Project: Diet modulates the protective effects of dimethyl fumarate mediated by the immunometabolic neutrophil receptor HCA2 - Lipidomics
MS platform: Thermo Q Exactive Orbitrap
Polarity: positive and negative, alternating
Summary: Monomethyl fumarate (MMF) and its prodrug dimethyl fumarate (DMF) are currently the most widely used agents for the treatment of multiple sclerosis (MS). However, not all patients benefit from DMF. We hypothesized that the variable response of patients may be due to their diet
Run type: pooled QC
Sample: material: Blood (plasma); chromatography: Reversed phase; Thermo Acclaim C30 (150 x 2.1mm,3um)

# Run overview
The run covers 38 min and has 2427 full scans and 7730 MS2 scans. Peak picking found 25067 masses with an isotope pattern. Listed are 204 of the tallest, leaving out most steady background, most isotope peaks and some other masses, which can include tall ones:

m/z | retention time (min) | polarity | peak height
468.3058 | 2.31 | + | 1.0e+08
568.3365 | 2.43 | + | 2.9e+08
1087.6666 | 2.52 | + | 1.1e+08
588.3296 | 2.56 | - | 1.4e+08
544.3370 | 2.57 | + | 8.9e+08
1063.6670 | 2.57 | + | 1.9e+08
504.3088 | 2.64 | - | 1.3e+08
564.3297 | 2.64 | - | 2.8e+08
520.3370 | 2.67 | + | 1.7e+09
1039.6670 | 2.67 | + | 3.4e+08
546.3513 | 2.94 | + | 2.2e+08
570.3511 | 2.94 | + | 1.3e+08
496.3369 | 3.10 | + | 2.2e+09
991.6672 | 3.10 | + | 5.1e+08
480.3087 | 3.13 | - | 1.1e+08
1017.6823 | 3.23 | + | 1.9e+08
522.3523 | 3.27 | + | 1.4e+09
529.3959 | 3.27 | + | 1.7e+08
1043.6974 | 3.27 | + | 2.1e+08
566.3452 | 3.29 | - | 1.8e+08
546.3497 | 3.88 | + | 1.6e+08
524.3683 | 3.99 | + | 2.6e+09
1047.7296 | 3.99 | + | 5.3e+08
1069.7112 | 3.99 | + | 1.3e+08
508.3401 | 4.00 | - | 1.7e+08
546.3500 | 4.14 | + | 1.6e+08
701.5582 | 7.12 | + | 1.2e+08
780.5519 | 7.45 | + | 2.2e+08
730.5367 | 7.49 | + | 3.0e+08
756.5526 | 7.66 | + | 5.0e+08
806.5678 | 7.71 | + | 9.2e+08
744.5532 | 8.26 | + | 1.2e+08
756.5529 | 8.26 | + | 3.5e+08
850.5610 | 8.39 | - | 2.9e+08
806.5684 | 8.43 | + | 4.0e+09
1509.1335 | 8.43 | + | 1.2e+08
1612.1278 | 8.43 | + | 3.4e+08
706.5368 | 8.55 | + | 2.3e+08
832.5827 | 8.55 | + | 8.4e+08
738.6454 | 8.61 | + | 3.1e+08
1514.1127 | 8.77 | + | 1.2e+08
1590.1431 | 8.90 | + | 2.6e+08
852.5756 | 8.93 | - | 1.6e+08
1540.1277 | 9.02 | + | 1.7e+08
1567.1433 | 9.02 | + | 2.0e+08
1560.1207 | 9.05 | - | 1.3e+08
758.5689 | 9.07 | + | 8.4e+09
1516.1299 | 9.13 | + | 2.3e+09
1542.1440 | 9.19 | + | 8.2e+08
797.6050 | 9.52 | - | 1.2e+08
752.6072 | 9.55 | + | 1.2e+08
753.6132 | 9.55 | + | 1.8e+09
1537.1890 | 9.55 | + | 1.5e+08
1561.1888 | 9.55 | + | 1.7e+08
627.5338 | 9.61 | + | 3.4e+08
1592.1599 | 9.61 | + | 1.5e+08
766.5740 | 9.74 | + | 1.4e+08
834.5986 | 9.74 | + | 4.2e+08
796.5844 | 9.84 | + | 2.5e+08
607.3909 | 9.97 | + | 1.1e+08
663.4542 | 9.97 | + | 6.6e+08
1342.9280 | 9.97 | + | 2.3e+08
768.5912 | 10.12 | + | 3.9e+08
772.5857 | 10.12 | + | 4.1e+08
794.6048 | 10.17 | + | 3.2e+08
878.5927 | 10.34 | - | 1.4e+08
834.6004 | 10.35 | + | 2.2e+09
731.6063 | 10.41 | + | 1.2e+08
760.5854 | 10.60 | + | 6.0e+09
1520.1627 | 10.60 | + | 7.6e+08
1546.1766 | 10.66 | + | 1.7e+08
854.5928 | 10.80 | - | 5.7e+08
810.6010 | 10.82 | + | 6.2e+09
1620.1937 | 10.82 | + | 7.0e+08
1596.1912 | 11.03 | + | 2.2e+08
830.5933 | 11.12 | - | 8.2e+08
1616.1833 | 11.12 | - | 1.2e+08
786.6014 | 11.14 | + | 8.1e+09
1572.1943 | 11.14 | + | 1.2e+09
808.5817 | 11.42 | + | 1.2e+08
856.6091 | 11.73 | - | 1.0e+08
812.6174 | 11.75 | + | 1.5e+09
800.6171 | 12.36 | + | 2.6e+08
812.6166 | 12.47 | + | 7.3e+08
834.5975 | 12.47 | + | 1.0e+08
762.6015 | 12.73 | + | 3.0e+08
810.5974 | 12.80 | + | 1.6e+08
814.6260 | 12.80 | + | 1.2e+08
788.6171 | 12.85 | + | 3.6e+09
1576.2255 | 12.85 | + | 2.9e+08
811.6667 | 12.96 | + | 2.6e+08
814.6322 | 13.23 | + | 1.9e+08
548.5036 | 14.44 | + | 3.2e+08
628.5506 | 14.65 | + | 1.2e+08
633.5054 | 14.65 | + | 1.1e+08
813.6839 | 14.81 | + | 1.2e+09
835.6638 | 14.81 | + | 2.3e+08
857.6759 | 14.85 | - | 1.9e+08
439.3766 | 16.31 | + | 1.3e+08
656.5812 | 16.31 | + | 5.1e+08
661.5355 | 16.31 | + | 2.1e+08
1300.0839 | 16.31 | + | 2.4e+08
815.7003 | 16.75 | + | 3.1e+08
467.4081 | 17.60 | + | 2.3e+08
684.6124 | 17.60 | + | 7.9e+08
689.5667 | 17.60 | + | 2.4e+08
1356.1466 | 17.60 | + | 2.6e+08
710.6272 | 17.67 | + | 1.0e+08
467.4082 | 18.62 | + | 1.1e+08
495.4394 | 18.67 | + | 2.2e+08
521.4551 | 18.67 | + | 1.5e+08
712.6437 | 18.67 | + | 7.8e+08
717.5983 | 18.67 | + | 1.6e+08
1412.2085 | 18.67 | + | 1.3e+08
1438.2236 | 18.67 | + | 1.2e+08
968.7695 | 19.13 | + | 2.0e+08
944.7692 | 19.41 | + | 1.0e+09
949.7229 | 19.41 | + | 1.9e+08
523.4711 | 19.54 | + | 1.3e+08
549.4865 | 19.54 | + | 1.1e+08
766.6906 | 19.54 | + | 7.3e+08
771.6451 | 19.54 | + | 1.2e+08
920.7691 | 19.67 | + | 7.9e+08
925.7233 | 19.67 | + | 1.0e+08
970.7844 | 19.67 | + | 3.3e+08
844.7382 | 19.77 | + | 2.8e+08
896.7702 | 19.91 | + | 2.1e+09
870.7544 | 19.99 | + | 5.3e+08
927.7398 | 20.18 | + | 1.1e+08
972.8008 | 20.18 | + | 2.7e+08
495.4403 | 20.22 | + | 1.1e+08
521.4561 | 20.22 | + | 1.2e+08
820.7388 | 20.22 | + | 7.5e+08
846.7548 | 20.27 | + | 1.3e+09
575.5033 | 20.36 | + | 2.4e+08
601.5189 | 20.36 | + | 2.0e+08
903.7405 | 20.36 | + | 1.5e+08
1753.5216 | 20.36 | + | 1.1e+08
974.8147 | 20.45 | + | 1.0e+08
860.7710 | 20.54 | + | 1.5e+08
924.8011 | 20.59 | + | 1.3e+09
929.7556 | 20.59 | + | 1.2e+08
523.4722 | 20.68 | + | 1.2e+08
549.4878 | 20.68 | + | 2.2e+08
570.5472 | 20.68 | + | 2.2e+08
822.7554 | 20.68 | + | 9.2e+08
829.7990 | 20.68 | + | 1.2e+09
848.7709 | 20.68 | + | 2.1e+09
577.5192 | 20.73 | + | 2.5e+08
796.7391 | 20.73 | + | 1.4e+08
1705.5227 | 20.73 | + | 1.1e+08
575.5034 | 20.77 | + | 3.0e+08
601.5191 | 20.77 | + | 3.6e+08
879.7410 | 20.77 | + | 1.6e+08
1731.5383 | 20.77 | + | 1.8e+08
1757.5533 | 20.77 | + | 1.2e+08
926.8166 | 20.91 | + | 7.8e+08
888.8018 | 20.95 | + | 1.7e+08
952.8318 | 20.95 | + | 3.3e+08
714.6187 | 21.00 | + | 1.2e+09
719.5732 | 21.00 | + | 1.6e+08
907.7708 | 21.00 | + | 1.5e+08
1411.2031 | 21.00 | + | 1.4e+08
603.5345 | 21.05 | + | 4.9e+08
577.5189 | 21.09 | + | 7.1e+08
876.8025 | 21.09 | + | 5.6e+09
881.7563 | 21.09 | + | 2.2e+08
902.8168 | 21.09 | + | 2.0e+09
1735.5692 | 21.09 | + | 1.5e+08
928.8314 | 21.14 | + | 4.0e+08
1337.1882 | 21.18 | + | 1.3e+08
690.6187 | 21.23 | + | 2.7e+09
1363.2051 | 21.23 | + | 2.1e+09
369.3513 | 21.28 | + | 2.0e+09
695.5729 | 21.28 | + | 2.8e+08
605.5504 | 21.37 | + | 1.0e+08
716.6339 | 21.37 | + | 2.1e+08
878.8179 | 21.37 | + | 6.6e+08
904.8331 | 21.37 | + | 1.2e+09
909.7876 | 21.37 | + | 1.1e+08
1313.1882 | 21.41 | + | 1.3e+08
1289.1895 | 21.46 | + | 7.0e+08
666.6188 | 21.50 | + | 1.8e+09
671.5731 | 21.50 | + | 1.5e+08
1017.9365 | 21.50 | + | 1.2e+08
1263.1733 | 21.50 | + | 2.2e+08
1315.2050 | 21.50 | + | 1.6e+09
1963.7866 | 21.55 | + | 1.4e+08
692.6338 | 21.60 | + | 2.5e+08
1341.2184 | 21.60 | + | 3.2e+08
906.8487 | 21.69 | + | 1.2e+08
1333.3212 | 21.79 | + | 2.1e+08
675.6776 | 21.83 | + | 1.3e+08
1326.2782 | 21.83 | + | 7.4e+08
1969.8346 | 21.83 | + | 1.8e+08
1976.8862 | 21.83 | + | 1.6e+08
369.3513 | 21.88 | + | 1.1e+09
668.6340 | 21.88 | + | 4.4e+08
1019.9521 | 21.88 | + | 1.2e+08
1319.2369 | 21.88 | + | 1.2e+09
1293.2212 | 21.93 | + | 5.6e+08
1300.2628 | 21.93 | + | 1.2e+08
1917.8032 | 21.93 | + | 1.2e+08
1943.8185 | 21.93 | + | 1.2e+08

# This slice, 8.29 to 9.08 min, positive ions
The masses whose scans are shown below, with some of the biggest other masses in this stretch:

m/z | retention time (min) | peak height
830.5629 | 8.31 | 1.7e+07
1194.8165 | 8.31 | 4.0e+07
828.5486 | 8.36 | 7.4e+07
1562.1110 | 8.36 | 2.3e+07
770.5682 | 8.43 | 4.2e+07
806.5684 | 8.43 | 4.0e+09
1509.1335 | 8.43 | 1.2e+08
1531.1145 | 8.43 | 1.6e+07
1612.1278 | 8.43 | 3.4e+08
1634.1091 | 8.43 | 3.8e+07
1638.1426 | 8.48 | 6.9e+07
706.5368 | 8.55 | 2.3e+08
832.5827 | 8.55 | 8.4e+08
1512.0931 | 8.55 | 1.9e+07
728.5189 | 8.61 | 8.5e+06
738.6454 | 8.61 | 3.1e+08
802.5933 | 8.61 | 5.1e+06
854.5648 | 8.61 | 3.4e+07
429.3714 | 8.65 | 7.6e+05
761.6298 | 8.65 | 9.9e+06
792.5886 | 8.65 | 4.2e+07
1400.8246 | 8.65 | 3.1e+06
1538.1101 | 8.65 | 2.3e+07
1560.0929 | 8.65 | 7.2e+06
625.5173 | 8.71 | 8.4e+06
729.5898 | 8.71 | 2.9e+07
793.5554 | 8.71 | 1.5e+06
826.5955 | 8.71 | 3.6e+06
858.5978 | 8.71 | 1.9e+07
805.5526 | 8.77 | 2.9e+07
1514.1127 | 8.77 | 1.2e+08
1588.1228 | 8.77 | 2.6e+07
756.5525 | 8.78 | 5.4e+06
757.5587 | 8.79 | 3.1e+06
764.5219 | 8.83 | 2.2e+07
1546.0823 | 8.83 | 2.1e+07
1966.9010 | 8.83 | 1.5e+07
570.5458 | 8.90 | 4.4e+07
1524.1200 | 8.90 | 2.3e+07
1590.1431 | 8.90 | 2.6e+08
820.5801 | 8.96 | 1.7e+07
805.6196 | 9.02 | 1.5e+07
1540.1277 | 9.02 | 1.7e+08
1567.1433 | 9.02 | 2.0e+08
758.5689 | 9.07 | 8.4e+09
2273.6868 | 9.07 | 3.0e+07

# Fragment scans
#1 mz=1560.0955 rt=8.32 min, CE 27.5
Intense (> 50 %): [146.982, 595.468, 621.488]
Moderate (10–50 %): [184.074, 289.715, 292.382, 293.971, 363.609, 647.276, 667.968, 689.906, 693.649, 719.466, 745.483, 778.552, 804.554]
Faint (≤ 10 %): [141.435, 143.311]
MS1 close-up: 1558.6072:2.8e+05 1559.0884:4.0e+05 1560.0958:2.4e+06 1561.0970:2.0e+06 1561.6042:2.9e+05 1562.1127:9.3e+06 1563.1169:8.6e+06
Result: Tentative composition C88H157N2O16P2+. This ion alone may not settle the call. Some main peaks are unassigned, so the spectrum may be mixed.

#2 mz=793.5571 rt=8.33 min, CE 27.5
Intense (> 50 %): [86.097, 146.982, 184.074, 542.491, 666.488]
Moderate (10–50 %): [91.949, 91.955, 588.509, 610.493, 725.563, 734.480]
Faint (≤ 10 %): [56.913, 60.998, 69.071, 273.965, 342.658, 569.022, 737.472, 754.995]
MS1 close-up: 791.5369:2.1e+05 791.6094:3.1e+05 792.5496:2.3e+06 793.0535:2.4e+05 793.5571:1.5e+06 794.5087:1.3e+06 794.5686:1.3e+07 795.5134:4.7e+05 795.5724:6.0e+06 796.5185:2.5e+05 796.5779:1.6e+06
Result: Tentative composition C45H79NO8P+. The selected precursor is its M+1 isotope peak.

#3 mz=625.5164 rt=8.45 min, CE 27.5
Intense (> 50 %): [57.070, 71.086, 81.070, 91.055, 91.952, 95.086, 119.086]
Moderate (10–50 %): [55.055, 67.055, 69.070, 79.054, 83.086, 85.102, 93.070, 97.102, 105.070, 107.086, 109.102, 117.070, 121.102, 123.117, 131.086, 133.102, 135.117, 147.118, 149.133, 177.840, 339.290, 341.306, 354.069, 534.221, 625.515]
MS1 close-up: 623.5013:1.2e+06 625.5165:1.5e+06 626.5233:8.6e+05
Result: Composition C41H69O4+; not identified further. Class: Glycerolipids.
Peaks:
  55.055 = C4H7+
  57.070 = C4H9+
  67.055 = C5H7+
  69.070 = C5H9+
  71.086 = C5H11+
  79.054 = C6H7+
  81.070 = C6H9+
  83.086 = C6H11+
  85.102 = C6H13+
  91.055 = C7H7+
  93.070 = C7H9+
  95.086 = C7H11+
  97.102 = C7H13+
  105.070 = C8H9+
  107.086 = C8H11+
  109.102 = C8H13+
  117.070 = C9H9+
  119.086 = C9H11+
  121.102 = C9H13+
  123.117 = C9H15+
  131.086 = C10H11+
  133.102 = C10H13+
  135.117 = C10H15+
  147.118 = C11H15+
  149.133 = C11H17+
  339.290 = C21H39O3+
  341.306 = C21H41O3+
  625.515 = C41H69O4+ precursor

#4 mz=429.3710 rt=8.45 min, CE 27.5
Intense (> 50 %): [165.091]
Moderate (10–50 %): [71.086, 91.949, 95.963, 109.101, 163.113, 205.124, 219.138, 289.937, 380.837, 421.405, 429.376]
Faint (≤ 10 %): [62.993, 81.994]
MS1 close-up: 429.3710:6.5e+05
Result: Tentative composition C29H49O2+. A better scan would help confirm this.
Peaks:
  71.086 = C5H11+
  109.101 = C8H13+
  163.113 = C11H15O+
  165.091 = C10H13O2+
  205.124 = C13H17O2+
  219.138 = C14H19O2+
  429.376 = C29H49O2+ precursor

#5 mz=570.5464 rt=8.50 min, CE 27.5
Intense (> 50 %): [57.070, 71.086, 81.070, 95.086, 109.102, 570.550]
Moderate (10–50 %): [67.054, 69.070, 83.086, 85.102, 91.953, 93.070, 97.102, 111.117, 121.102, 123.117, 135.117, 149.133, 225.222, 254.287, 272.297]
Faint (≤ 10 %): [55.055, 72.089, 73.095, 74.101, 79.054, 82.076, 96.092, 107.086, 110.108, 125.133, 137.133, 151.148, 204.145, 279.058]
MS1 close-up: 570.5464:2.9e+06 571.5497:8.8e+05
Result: Ranked ion formulas (unconfirmed): C35H72NO4+ 0.81. If C35H72NO4+: assigned product ions: 272.297 C17H38NO+, 225.222 C15H29O+, 151.148 C11H19+, 149.133 C11H17+, 137.133 C10H17+, 135.117 C10H15+, 125.133 C9H17+, 123.117 C9H15+, 121.102 C9H13+, 111.117 C8H15+, 109.102 C8H13+, 107.086 C8H11+, 97.102 C7H13+, 95.086 C7H11+, 93.070 C7H9+, 85.102 C6H13+, 83.086 C6H11+, 81.070 C6H9+, 79.054 C6H7+, 71.086 C5H11+, 69.070 C5H9+, 67.054 C5H7+, 57.070 C4H9+, 55.055 C4H7+. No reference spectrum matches.

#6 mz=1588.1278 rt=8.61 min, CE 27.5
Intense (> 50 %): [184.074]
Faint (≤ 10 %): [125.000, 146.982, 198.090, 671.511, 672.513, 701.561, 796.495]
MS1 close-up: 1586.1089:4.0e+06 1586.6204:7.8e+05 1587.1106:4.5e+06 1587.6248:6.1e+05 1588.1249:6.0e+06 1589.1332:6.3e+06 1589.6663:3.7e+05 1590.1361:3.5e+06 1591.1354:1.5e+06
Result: Tentative composition C90H161N2O16P2+.
Peaks:
  184.074 = C5H15NO4P+

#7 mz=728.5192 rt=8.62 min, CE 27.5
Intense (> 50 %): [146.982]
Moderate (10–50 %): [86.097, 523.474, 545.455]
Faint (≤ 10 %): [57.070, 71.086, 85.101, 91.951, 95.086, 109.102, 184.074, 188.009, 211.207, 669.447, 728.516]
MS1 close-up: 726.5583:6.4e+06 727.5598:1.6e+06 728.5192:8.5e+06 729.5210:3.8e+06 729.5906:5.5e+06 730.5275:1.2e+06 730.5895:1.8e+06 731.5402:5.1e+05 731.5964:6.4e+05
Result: Ion C38H76NNaO8P+, likely [M+Na]+ of C38H76NO8P; structure open. Class: Glycerophospholipids.
Peaks:
  86.097 = C5H12N+
  95.086 = C7H11+
  146.982 = C2H5NaO4P+
  669.447 = C35H67NaO8P+ (loss of C3H9N)
  728.516 = C38H76NNaO8P+ precursor

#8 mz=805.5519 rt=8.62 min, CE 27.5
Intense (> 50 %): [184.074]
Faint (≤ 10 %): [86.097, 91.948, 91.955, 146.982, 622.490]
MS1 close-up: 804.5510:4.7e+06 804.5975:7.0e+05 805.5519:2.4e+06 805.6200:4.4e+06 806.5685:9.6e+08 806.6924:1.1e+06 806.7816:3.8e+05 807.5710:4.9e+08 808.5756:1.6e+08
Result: Tentatively the lipid PC 38:7 (C46H78NO8P, [M+H]+). The selected precursor is its M+1 isotope peak. The spectrum may be mixed.

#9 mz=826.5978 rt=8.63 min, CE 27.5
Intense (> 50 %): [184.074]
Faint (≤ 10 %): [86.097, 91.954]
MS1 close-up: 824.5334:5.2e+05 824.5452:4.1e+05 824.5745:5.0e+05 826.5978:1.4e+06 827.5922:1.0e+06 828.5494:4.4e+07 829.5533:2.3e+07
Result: Likely the lipid PC 38:4;O (C46H84NO9P, [M+H]+). A better scan would help confirm this.
Peaks:
  86.097 = C5H12N+
  184.074 = C5H15NO4P+

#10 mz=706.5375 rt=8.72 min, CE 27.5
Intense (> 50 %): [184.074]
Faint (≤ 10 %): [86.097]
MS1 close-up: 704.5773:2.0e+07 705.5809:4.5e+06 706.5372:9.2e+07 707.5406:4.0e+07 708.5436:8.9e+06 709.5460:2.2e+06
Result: Appears at about the same time as scan 7, and the two masses fit one molecule, C38H76NO8P, as [M+Na]+ there and [M+H]+ here. Lipid PC 30:0 (C38H76NO8P, [M+H]+); chains and positions are not fixed.
Peaks:
  184.074 = C5H15NO4P+

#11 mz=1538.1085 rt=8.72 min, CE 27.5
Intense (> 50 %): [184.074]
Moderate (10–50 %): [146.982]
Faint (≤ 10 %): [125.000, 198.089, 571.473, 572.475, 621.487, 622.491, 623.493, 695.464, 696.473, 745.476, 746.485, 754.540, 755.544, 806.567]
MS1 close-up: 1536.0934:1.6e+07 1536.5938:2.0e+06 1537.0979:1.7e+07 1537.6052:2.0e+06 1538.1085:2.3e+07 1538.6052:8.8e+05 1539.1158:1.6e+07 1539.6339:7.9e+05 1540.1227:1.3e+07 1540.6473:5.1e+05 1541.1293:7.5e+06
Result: Lipid PC 34:2 (C42H80NO8P, [2M+Na]+); chains and positions are not fixed. This ion alone may not settle the call.
Peaks:
  146.982 = C2H5NaO4P+

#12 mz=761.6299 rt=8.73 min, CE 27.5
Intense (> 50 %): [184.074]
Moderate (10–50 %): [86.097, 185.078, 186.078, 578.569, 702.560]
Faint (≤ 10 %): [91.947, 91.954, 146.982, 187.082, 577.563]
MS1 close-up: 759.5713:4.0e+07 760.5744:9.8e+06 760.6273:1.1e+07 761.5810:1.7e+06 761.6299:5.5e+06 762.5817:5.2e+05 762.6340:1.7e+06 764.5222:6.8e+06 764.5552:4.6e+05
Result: Likely the lipid PC O-35:1 (C43H86NO7P, [M+H]+). The selected precursor is its M+1 isotope peak.

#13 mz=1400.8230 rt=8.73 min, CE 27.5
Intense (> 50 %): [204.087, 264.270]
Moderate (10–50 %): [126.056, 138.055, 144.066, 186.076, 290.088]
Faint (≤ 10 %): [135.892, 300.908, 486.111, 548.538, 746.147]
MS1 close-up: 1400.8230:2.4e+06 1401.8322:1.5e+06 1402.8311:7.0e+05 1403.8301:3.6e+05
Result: [M+H]+ of C67H121N3O27; a weak lead is CCCCCCCCCCCCCC=CC(O)C(COC1OC(CO)C(OC2OC(CO)C(OC3OC(CO)C(O)C(O)C3NC(C)=O)C(OC3(C(=O)O)CC(O)C(NC(=O)CO)C(C(O)C(O)CO)O3)C2O)C(O)C1O)NC(=O)CCCCCCCCCCCCCCCCC or something close to it. Class: Sphingolipids.
Peaks:
  126.056 = C6H8NO2+
  138.055 = C7H8NO2+
  144.066 = C6H10NO3+
  186.076 = C8H12NO4+
  204.087 = C8H14NO5+
  264.270 = C18H34N+
  290.088 = C11H16NO8+
Chance of each structure for C67H121N3O27 [M+H]+:
  CCCCCCCCCCCCCC=CC(O)C(COC1OC(CO)C(OC2OC(CO)C(OC3OC(CO)C(O)C(O)C3NC(C)=O)C(OC3(C(=O)O)CC(O)C(NC(=O)CO)C(C(O)C(O)CO)O3)C2O)C(O)C1O)NC(=O)CCCCCCCCCCCCCCCCC (0.35)
  GM2 t18:0/18:1, CCCCCCCCCCCC=CCCCCC(=O)NC(COC1OC(CO)C(OC2OC(CO)C(OC3OC(CO)C(O)C(O)C3NC(C)=O)C(OC3(C(=O)O)CC(O)C(NC(C)=O)C(C(O)C(O)CO)O3)C2O)C(O)C1O)C(O)C(O)CCCCCCCCCCCCCC (0.21)
  other (0.44)

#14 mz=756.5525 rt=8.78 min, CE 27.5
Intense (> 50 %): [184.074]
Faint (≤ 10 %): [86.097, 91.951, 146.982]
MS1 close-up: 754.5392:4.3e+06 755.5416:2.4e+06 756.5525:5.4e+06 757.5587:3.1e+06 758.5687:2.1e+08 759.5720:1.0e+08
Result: Ion C42H79NO8P+, likely [M+H]+ of C42H78NO8P; structure open. Class: Glycerophospholipids.
Peaks:
  86.097 = C5H12N+
  184.074 = C5H15NO4P+

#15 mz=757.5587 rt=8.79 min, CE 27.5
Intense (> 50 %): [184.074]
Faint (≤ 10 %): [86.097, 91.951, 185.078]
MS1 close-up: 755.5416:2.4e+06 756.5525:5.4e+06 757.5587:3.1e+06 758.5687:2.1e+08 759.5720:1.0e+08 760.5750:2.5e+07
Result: Likely the lipid PC 34:3 (C42H78NO8P, [M+H]+). The selected precursor is its M+1 isotope peak.

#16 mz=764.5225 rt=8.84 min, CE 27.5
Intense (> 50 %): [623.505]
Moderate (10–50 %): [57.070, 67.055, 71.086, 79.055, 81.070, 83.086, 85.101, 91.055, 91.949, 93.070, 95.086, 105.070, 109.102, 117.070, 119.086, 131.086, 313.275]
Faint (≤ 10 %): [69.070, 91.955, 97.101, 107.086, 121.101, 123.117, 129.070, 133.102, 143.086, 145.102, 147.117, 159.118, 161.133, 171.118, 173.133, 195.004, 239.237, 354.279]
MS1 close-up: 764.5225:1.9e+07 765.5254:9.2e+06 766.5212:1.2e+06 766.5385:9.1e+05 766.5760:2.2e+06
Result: Fragments are those of a phosphatidylethanolamine. Mass fits PE 38:6, C43H74NO8P, as [M+H]+.
Peaks:
  57.070 = C4H9+
  67.055 = C5H7+
  69.070 = C5H9+
  71.086 = C5H11+
  79.055 = C6H7+
  81.070 = C6H9+
  83.086 = C6H11+
  85.101 = C6H13+
  91.055 = C7H7+
  93.070 = C7H9+
  95.086 = C7H11+
  97.101 = C7H13+
  105.070 = C8H9+
  107.086 = C8H11+
  109.102 = C8H13+
  117.070 = C9H9+
  119.086 = C9H11+
  121.101 = C9H13+
  123.117 = C9H15+
  129.070 = C10H9+
  131.086 = C10H11+
  133.102 = C10H13+
  143.086 = C11H11+
  145.102 = C11H13+
  147.117 = C11H15+
  159.118 = C12H15+
  161.133 = C12H17+
  173.133 = C13H17+
  239.237 = C16H31O+
  313.275 = C19H37O3+
  623.505 = C41H67O4+ (loss of C2H8NO4P)

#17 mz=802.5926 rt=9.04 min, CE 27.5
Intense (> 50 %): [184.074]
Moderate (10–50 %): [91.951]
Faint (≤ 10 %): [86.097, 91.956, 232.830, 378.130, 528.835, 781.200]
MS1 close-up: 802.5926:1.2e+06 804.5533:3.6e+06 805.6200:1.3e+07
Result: Likely the lipid PC 36:2;O (C44H84NO9P, [M+H]+). A better scan would help confirm this.
Peaks:
  86.097 = C5H12N+
  184.074 = C5H15NO4P+

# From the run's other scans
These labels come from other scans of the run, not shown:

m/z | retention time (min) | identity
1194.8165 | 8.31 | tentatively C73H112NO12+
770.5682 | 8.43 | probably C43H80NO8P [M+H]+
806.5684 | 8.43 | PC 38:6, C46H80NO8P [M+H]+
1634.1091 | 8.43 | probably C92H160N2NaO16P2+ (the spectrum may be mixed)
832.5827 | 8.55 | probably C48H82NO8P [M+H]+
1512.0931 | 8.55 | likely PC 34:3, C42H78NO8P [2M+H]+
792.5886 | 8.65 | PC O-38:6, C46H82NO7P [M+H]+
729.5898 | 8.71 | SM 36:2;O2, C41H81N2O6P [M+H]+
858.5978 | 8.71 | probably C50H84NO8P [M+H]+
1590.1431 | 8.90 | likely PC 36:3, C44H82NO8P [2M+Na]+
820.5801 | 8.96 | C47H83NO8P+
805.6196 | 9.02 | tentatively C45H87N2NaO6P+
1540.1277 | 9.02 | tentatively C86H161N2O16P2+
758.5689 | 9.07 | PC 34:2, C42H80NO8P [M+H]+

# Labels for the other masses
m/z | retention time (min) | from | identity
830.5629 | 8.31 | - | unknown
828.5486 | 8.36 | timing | probably [M+Na]+ of the molecule that gives 806.5684 (PC 38:6)
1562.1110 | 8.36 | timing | probably [2M+Na]+ of the molecule that gives 770.5682 (C43H80NO8P)
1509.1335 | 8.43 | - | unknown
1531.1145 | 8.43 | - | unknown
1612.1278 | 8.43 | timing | probably [2M+H]+ of the molecule that gives 806.5684 (PC 38:6)
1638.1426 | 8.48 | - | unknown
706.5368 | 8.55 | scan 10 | PC 30:0, C38H76NO8P [M+H]+
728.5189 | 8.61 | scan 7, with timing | probably [M+Na]+ of the molecule that gives 706.5368 (PC 30:0)
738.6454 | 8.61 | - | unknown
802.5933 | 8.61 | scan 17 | likely PC 36:2;O, C44H84NO9P [M+H]+
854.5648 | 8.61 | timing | probably [M+Na]+ of the molecule that gives 832.5827 (C48H82NO8P)
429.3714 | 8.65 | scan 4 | tentatively C29H49O2+
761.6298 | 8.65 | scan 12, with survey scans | probably an isotope peak of 760.6274
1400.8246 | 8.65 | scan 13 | tentatively CCCCCCCCCCCCCC=CC(O)C(COC1OC(CO)C(OC2OC(CO)C(OC3OC(CO)C(O)C(O)C3NC(C)=O)C(OC3(C(=O)O)CC(O)C(NC(=O)CO)C(C(O)C(O)CO)O3)C2O)C(O)C1O)NC(=O)CCCCCCCCCCCCCCCCC or an isomer, C67H121N3O27 [M+H]+
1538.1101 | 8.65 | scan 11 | likely PC 34:2, C42H80NO8P [2M+Na]+
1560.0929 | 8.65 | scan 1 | tentatively C88H157N2O16P2+ (the spectrum may be mixed)
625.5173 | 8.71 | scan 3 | C41H69O4+
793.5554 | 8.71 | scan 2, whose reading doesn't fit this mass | unknown
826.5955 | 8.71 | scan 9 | likely PC 38:4;O, C46H84NO9P [M+H]+
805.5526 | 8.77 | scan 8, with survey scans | probably an isotope peak of 804.5489
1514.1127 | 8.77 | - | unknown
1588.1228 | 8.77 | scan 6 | tentatively C90H161N2O16P2+
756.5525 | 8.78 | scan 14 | probably C42H78NO8P [M+H]+
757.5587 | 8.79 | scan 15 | perhaps an isotope peak of C42H79NO8P+
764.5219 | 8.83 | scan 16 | PE 38:6, C43H74NO8P [M+H]+
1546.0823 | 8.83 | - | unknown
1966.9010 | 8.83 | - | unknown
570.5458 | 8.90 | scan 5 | unknown
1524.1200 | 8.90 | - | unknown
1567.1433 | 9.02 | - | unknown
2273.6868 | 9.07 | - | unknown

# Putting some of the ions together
- At 8.43 min, 3 masses probably come from one molecule, PC 38:6 (C46H80NO8P): 806.5684 [M+H]+, 828.5486 [M+Na]+ and 1612.1278 [2M+H]+.
- At 8.43 min, 2 masses probably come from one molecule, C43H80NO8P: 770.5682 [M+H]+ and 1562.1110 [2M+Na]+.
- At 8.55 min, 2 masses probably come from one molecule, PC 30:0 (C38H76NO8P): 706.5368 [M+H]+ and 728.5189 [M+Na]+.
- At 8.55 min, 2 masses probably come from one molecule, C48H82NO8P: 832.5827 [M+H]+ and 854.5648 [M+Na]+.